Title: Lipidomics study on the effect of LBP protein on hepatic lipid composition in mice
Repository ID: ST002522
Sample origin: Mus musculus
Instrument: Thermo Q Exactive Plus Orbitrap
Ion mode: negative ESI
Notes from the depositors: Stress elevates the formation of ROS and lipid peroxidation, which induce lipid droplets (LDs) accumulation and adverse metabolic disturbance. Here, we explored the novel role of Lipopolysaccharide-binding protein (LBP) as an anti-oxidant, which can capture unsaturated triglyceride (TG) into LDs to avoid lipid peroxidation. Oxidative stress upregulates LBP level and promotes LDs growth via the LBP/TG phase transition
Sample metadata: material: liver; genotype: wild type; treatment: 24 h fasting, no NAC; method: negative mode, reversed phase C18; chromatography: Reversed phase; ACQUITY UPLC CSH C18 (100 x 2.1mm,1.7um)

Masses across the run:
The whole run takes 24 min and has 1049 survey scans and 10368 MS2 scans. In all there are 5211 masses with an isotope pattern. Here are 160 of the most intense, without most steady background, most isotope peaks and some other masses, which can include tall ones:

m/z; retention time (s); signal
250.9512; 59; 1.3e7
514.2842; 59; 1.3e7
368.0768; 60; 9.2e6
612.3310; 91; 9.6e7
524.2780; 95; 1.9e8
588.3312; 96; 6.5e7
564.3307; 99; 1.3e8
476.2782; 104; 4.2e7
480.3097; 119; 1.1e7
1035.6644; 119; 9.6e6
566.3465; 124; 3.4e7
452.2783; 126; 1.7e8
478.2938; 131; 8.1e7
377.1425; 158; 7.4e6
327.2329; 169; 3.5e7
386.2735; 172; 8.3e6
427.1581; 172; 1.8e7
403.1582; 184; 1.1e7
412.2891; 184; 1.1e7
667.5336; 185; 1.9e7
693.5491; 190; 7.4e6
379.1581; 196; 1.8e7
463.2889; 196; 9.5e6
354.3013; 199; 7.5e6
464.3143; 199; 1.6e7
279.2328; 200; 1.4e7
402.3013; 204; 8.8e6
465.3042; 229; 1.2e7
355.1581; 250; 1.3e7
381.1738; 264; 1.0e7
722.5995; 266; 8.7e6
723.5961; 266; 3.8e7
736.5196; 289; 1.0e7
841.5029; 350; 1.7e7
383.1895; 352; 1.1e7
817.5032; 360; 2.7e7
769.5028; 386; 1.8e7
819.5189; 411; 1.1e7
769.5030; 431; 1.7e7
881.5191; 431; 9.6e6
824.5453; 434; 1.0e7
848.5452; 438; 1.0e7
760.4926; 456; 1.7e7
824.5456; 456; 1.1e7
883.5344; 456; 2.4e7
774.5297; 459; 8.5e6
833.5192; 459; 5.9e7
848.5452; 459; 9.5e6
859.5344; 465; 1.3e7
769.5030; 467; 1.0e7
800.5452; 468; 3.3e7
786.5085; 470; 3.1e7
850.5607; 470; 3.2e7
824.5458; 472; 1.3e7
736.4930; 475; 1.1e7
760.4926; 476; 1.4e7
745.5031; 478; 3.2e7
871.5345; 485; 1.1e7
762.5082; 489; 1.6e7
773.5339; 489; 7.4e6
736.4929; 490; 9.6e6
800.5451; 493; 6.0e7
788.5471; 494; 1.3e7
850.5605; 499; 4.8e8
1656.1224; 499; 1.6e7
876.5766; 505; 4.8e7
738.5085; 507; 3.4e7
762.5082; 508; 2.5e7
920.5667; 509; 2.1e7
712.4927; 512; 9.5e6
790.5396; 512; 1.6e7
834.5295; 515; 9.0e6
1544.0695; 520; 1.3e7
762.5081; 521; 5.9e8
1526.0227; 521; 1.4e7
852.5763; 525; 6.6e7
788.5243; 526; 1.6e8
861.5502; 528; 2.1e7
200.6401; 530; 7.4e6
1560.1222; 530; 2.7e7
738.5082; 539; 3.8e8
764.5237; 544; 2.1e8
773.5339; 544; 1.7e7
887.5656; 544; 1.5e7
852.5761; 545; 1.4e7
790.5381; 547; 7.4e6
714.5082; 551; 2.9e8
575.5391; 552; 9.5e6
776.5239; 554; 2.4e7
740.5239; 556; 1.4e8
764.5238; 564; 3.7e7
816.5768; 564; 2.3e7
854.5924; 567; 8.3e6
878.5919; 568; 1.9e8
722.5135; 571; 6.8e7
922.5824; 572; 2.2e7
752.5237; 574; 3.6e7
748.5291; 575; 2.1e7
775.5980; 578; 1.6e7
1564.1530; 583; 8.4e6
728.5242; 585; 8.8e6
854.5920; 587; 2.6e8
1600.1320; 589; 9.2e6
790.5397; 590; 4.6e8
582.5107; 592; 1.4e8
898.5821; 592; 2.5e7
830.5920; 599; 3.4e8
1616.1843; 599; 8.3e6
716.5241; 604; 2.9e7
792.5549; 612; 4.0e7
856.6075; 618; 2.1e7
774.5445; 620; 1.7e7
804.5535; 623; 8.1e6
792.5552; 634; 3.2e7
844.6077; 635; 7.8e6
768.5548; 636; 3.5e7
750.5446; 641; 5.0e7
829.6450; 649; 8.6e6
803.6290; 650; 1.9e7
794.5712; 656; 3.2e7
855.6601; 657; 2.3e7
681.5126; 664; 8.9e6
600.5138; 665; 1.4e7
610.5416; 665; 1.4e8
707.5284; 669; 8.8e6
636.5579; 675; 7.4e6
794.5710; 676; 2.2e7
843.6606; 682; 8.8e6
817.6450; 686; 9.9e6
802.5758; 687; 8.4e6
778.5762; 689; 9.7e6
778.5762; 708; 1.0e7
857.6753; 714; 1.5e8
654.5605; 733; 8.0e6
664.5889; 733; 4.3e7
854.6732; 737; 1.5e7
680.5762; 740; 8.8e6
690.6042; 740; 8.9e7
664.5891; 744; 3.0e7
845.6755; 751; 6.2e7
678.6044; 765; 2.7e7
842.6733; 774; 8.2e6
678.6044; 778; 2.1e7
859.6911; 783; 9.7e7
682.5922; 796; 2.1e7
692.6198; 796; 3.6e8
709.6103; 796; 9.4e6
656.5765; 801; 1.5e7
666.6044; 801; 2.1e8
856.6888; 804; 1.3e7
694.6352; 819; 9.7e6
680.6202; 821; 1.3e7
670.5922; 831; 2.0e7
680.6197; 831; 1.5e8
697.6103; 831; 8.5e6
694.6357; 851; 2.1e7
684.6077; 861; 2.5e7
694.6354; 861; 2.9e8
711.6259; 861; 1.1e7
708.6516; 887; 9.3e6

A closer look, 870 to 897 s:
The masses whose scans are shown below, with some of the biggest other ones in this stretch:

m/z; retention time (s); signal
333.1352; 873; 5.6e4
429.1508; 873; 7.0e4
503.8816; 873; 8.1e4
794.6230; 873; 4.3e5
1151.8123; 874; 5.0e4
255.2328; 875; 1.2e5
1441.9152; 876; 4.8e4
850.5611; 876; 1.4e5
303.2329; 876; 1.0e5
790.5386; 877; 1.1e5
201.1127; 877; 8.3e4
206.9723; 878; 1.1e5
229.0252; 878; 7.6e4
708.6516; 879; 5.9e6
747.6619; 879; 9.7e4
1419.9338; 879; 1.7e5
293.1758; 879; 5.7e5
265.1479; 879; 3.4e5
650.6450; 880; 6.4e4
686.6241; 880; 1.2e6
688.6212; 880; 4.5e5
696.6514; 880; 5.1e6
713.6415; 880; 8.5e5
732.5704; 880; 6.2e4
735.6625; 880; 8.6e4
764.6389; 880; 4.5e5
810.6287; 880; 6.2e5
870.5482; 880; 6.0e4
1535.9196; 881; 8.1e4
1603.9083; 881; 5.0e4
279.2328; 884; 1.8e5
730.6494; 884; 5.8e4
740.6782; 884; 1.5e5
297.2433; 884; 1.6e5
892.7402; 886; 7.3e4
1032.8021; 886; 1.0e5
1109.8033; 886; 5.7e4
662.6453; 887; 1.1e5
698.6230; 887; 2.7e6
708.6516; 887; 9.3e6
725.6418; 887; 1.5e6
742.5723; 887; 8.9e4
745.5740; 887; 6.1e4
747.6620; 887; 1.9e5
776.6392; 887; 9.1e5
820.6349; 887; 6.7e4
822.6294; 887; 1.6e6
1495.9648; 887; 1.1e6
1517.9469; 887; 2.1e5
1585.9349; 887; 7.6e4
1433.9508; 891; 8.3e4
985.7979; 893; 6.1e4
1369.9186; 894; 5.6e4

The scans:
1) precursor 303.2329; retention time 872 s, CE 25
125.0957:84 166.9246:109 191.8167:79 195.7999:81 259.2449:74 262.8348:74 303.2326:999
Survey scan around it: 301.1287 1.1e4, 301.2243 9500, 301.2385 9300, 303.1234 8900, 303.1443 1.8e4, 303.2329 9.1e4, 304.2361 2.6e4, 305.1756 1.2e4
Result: Tentative composition C20H31O2-. A better scan would help confirm this.

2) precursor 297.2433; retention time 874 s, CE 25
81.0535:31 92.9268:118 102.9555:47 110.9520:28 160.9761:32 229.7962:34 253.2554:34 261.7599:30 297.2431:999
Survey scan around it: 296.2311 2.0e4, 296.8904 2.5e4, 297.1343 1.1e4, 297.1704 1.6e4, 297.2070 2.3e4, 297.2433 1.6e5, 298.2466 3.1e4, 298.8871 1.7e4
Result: Tentative composition C18H33O3-. A better scan would help confirm this.

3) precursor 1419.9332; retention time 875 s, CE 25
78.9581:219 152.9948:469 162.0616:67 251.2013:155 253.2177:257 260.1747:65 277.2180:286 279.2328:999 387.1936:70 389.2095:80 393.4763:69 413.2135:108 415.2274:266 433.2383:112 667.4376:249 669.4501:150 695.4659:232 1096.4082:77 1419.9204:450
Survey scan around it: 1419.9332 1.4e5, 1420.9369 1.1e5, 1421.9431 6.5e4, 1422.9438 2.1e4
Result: Tentative composition C79H137O17P2-. Class: Glycerophospholipids.
Peak formulas, by exact mass:
m/z 1419.9204 C79H137O17P2- (precursor)
m/z 433.2383 C28H33O4-
m/z 415.2274 C28H31O3-
m/z 389.2095 C19H34O6P-
m/z 387.1936 C19H32O6P-
m/z 279.2328 C18H31O2-
m/z 277.2180 C18H29O2-
m/z 253.2177 C16H29O2-
m/z 251.2013 C16H27O2-
m/z 152.9948 C3H6O5P-
m/z 78.9581 O3P-

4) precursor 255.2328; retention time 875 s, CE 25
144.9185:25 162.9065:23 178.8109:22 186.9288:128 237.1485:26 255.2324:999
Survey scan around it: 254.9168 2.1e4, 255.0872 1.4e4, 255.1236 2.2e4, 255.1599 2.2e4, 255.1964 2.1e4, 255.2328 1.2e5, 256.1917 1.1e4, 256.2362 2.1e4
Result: Tentative composition C16H31O2-. May be an in-source fragment.

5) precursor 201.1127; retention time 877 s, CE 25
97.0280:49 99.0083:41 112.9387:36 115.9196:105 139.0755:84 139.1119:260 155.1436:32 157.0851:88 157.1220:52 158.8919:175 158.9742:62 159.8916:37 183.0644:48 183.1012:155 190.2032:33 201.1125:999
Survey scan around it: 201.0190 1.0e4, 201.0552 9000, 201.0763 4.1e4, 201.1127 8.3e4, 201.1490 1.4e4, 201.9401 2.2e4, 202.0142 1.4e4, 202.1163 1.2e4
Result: Mass differences fit H2O to 183.1012. The spectrum may be mixed.

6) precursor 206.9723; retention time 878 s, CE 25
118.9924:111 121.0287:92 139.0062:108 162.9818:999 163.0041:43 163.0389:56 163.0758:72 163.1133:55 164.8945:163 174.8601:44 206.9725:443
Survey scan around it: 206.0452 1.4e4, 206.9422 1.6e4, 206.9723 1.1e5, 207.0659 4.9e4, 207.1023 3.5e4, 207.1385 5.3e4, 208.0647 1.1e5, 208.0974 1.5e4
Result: Likely inorganic or metal-containing ion. The spectrum may be mixed.

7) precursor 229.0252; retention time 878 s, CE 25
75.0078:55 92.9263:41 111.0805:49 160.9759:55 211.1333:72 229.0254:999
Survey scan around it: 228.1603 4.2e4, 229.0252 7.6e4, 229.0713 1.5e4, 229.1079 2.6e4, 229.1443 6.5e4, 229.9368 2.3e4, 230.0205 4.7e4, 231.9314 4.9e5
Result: Likely inorganic or metal-containing ion. A better scan would help confirm this. The spectrum may be mixed.

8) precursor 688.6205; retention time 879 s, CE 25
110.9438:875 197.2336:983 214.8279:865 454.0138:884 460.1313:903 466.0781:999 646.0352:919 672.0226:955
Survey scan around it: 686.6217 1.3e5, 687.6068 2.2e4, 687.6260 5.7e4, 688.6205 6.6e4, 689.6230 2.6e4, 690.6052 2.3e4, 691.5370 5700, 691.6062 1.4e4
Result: Tentative composition C42H83NNaO4-. Another ion of the same compound would help confirm this. Much of the strong signal is not assigned to this ion.

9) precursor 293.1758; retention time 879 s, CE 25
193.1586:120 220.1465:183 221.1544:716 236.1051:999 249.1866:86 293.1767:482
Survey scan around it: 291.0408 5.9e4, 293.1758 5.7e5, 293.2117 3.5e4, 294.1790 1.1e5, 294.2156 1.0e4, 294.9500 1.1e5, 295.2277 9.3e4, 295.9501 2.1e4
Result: Ion C17H25O4-, likely [M-H]- of C17H26O4; structure open.
Peak formulas, by exact mass:
m/z 293.1767 C17H25O4- (precursor)
m/z 249.1866 C16H25O2- loss of CO2
m/z 236.1051 C13H16O4-•
m/z 221.1544 C14H21O2- loss of C3H4O2
m/z 220.1465 C14H20O2-•
m/z 193.1586 C13H21O- loss of C4H4O3
Chance of each structure for C17H26O4 [M-H]-:
0.36 CC(C)(C)C1=CC(O)(CCC(=O)O)C=C(C(C)(C)C)C1=O
0.04 CCOC(=O)C1=CC(O)(C(C)(C)C)C(=O)C(C(C)(C)C)=C1
0.04 (3,5-ditert-butyl-4-hydroxyphenyl) 3-hydroxypropanoate, CC(C)(C)c1cc(OC(=O)CCO)cc(C(C)(C)C)c1O
0.56 not listed

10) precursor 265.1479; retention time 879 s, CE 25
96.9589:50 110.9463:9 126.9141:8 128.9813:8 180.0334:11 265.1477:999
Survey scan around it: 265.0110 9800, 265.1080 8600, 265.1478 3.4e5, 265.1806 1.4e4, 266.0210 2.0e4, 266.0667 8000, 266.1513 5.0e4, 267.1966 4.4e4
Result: Tentative composition C12H25O4S-.

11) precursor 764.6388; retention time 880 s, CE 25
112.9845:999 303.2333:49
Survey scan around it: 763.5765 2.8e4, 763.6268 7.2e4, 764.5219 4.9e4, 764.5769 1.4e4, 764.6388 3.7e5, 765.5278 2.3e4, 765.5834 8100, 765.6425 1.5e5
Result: Tentative composition C44H87NNaO7-. Another ion of the same compound would help confirm this.
Peak formulas, by exact mass:
m/z 303.2333 C20H31O2-
m/z 112.9845 C2H2NaO4-

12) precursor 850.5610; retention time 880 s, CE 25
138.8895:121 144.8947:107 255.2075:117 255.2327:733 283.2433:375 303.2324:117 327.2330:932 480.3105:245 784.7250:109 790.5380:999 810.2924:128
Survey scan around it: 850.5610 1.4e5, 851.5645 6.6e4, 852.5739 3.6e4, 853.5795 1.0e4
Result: [M+HCOO]- of PC 16:0_22:6, C46H80NO8P (rule-based lipid annotation).
Peak formulas, by exact mass:
m/z 790.5380 C45H77NO8P- loss of C2H4O2
m/z 327.2330 C22H31O2-
m/z 303.2324 C20H31O2-
m/z 283.2433 C21H31-
m/z 255.2327 C16H31O2-

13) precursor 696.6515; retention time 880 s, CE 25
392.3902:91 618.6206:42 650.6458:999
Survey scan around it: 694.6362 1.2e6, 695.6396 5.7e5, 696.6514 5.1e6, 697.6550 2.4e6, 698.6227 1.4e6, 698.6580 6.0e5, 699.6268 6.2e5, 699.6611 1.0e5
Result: Tentative: Cer 42:0;O2 (C42H85NO3, [M+HCOO]-). Compound class: ceramide.
Peak formulas, by exact mass:
m/z 650.6458 C42H84NO3- loss of CH2O2
m/z 392.3902 C26H50NO-

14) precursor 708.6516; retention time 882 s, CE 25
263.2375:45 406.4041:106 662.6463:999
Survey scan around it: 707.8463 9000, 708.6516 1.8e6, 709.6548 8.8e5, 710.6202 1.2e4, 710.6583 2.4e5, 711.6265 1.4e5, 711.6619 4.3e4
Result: The ion is C44H86NO5-. Class: Sphingolipids.
Peak formulas, by exact mass:
m/z 662.6463 C43H84NO3- loss of CH2O2
m/z 406.4041 C27H52NO-
m/z 263.2375 C18H31O-

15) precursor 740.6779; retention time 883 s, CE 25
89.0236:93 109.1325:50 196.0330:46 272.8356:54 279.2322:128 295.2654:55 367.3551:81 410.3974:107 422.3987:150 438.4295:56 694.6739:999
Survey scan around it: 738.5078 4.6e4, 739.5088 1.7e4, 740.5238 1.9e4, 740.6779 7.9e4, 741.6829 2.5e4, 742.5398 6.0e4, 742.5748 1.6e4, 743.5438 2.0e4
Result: The ion is C45H90NO6-.

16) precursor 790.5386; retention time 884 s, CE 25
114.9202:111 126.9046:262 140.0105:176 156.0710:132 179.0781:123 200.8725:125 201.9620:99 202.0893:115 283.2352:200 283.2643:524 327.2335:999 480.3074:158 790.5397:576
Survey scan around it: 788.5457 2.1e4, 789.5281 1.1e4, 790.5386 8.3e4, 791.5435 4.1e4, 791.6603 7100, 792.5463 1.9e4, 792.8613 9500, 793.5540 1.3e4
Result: Lipid: PE 18:0_22:6 (C45H78NO8P, [M-H]-). Double-bond positions are not determined.
Peak formulas, by exact mass:
m/z 790.5397 C45H77NO8P- (precursor)
m/z 327.2335 C22H31O2-
m/z 283.2643 C18H35O2-
m/z 140.0105 C6H4O4-•

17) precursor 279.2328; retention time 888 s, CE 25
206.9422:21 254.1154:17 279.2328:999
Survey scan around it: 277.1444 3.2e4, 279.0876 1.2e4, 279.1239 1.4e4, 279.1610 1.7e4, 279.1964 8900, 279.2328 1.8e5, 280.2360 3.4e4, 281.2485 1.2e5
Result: Tentative composition C18H31O2-. Another ion of the same compound would help confirm this.

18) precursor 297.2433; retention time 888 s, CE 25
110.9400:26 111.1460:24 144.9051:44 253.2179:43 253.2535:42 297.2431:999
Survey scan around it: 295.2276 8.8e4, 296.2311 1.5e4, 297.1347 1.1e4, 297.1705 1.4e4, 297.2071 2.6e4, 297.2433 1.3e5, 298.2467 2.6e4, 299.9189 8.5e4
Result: Tentative composition C18H33O3-.

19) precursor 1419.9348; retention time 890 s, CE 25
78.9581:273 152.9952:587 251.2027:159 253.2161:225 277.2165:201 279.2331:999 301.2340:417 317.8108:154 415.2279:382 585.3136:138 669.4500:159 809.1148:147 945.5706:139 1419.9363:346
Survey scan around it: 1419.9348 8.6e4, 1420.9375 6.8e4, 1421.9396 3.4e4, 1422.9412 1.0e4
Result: Ion C79H137O17P2-, likely [M-H]- of C79H138O17P2; structure open. Class: Glycerophospholipids.
Peak formulas, by exact mass:
m/z 1419.9363 C79H137O17P2- (precursor)
m/z 415.2279 C28H31O3-
m/z 279.2331 C18H31O2-
m/z 277.2165 C18H29O2-
m/z 253.2161 C16H29O2-
m/z 152.9952 C3H6O5P-
m/z 78.9581 O3P-

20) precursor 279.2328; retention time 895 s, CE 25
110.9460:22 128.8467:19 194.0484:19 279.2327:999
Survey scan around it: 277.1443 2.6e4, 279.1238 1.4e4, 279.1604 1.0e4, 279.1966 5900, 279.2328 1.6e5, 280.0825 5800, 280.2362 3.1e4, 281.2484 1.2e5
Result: Tentative composition C18H31O2-. May be an in-source fragment.

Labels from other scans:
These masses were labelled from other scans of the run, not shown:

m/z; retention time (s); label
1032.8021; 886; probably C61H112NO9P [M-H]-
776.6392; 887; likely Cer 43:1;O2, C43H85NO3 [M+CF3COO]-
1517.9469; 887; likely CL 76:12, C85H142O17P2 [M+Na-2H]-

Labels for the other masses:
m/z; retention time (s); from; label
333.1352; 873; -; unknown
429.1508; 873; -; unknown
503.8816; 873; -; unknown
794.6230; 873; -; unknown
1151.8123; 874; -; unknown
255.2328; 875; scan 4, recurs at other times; tentatively C16H31O2- (perhaps background, or a peak's tail)
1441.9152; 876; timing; probably [M+Na-2H]- of the molecule that gives 1419.9338 (C79H138O17P2)
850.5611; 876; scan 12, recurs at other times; PC 16:0_22:6, C46H80NO8P [M+HCOO]- (perhaps background, or a peak's tail)
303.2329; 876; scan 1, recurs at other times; tentatively C20H31O2- (perhaps background, or a peak's tail)
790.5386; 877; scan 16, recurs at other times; PE 18:0_22:6, C45H78NO8P [M-H]- (perhaps background, or a peak's tail)
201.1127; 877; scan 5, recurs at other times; unknown (perhaps background, or a peak's tail)
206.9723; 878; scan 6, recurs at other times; probably an inorganic or metal-containing ion (perhaps background, or a peak's tail)
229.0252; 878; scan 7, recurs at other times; probably an inorganic or metal-containing ion (perhaps background, or a peak's tail)
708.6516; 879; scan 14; C44H86NO5-
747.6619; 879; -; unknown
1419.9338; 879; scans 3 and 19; probably C79H138O17P2 [M-H]-
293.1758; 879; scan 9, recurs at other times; probably C17H26O4 [M-H]- (perhaps background, or a peak's tail)
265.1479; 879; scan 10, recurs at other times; tentatively C12H25O4S- (perhaps background, or a peak's tail)
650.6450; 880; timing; probably [M-H]- of the molecule that gives 696.6514 (tentatively Cer 42:0;O2 or an isomer)
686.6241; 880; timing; probably [M+Cl]- of the molecule that gives 696.6514 (tentatively Cer 42:0;O2 or an isomer)
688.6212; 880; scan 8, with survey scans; probably an isotope peak of 686.6241, and not the ion that its scan alone suggests
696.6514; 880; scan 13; tentatively Cer 42:0;O2 or an isomer, C42H85NO3 [M+HCOO]-
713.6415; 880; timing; probably [M+NO3]- of the molecule that gives 696.6514 (tentatively Cer 42:0;O2 or an isomer)
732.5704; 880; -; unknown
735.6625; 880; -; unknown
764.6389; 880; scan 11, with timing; probably [M+HCOO+HCOONa]- of the molecule that gives 696.6514 (tentatively Cer 42:0;O2 or an isomer)
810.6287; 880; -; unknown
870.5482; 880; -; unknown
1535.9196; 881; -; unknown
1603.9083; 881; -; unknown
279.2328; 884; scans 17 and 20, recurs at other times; tentatively C18H31O2- (perhaps background, or a peak's tail)
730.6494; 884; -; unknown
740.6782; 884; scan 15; probably C45H90NO6-
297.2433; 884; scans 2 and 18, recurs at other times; tentatively C18H33O3- (perhaps background, or a peak's tail)
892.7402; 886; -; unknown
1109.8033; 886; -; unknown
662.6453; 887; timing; probably [M-H]- of the molecule that gives 776.6392 (likely Cer 43:1;O2)
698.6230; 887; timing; probably [M+Cl]- of the molecule that gives 776.6392 (likely Cer 43:1;O2)
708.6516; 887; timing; probably [M+HCOO]- of the molecule that gives 776.6392 (likely Cer 43:1;O2)
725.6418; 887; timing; probably [M+NO3]- of the molecule that gives 776.6392 (likely Cer 43:1;O2)
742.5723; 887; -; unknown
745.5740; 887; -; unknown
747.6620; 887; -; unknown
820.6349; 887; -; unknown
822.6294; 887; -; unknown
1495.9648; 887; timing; probably [M-H]- of the molecule that gives 1517.9469 (likely CL 76:12)
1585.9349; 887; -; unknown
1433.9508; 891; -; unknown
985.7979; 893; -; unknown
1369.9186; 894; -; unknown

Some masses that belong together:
- At 879 s, 2 masses probably come from one molecule, C79H138O17P2: 1419.9338 [M-H]- and 1441.9152 [M+Na-2H]-.
- At 880 s, 5 masses probably come from one molecule, tentatively Cer 42:0;O2 or an isomer (C42H85NO3): 696.6514 [M+HCOO]-, 650.6450 [M-H]-, 686.6241 [M+Cl]-, 713.6415 [M+NO3]- and 764.6389 [M+HCOO+HCOONa]-.
- At 887 s, 5 masses probably come from one molecule, likely Cer 43:1;O2 (C43H85NO3): 776.6392 [M+CF3COO]-, 662.6453 [M-H]-, 708.6516 [M+HCOO]-, 698.6230 [M+Cl]- and 725.6418 [M+NO3]-.
- At 887 s, 2 masses probably come from one molecule, likely CL 76:12 (C85H142O17P2): 1517.9469 [M+Na-2H]- and 1495.9648 [M-H]-.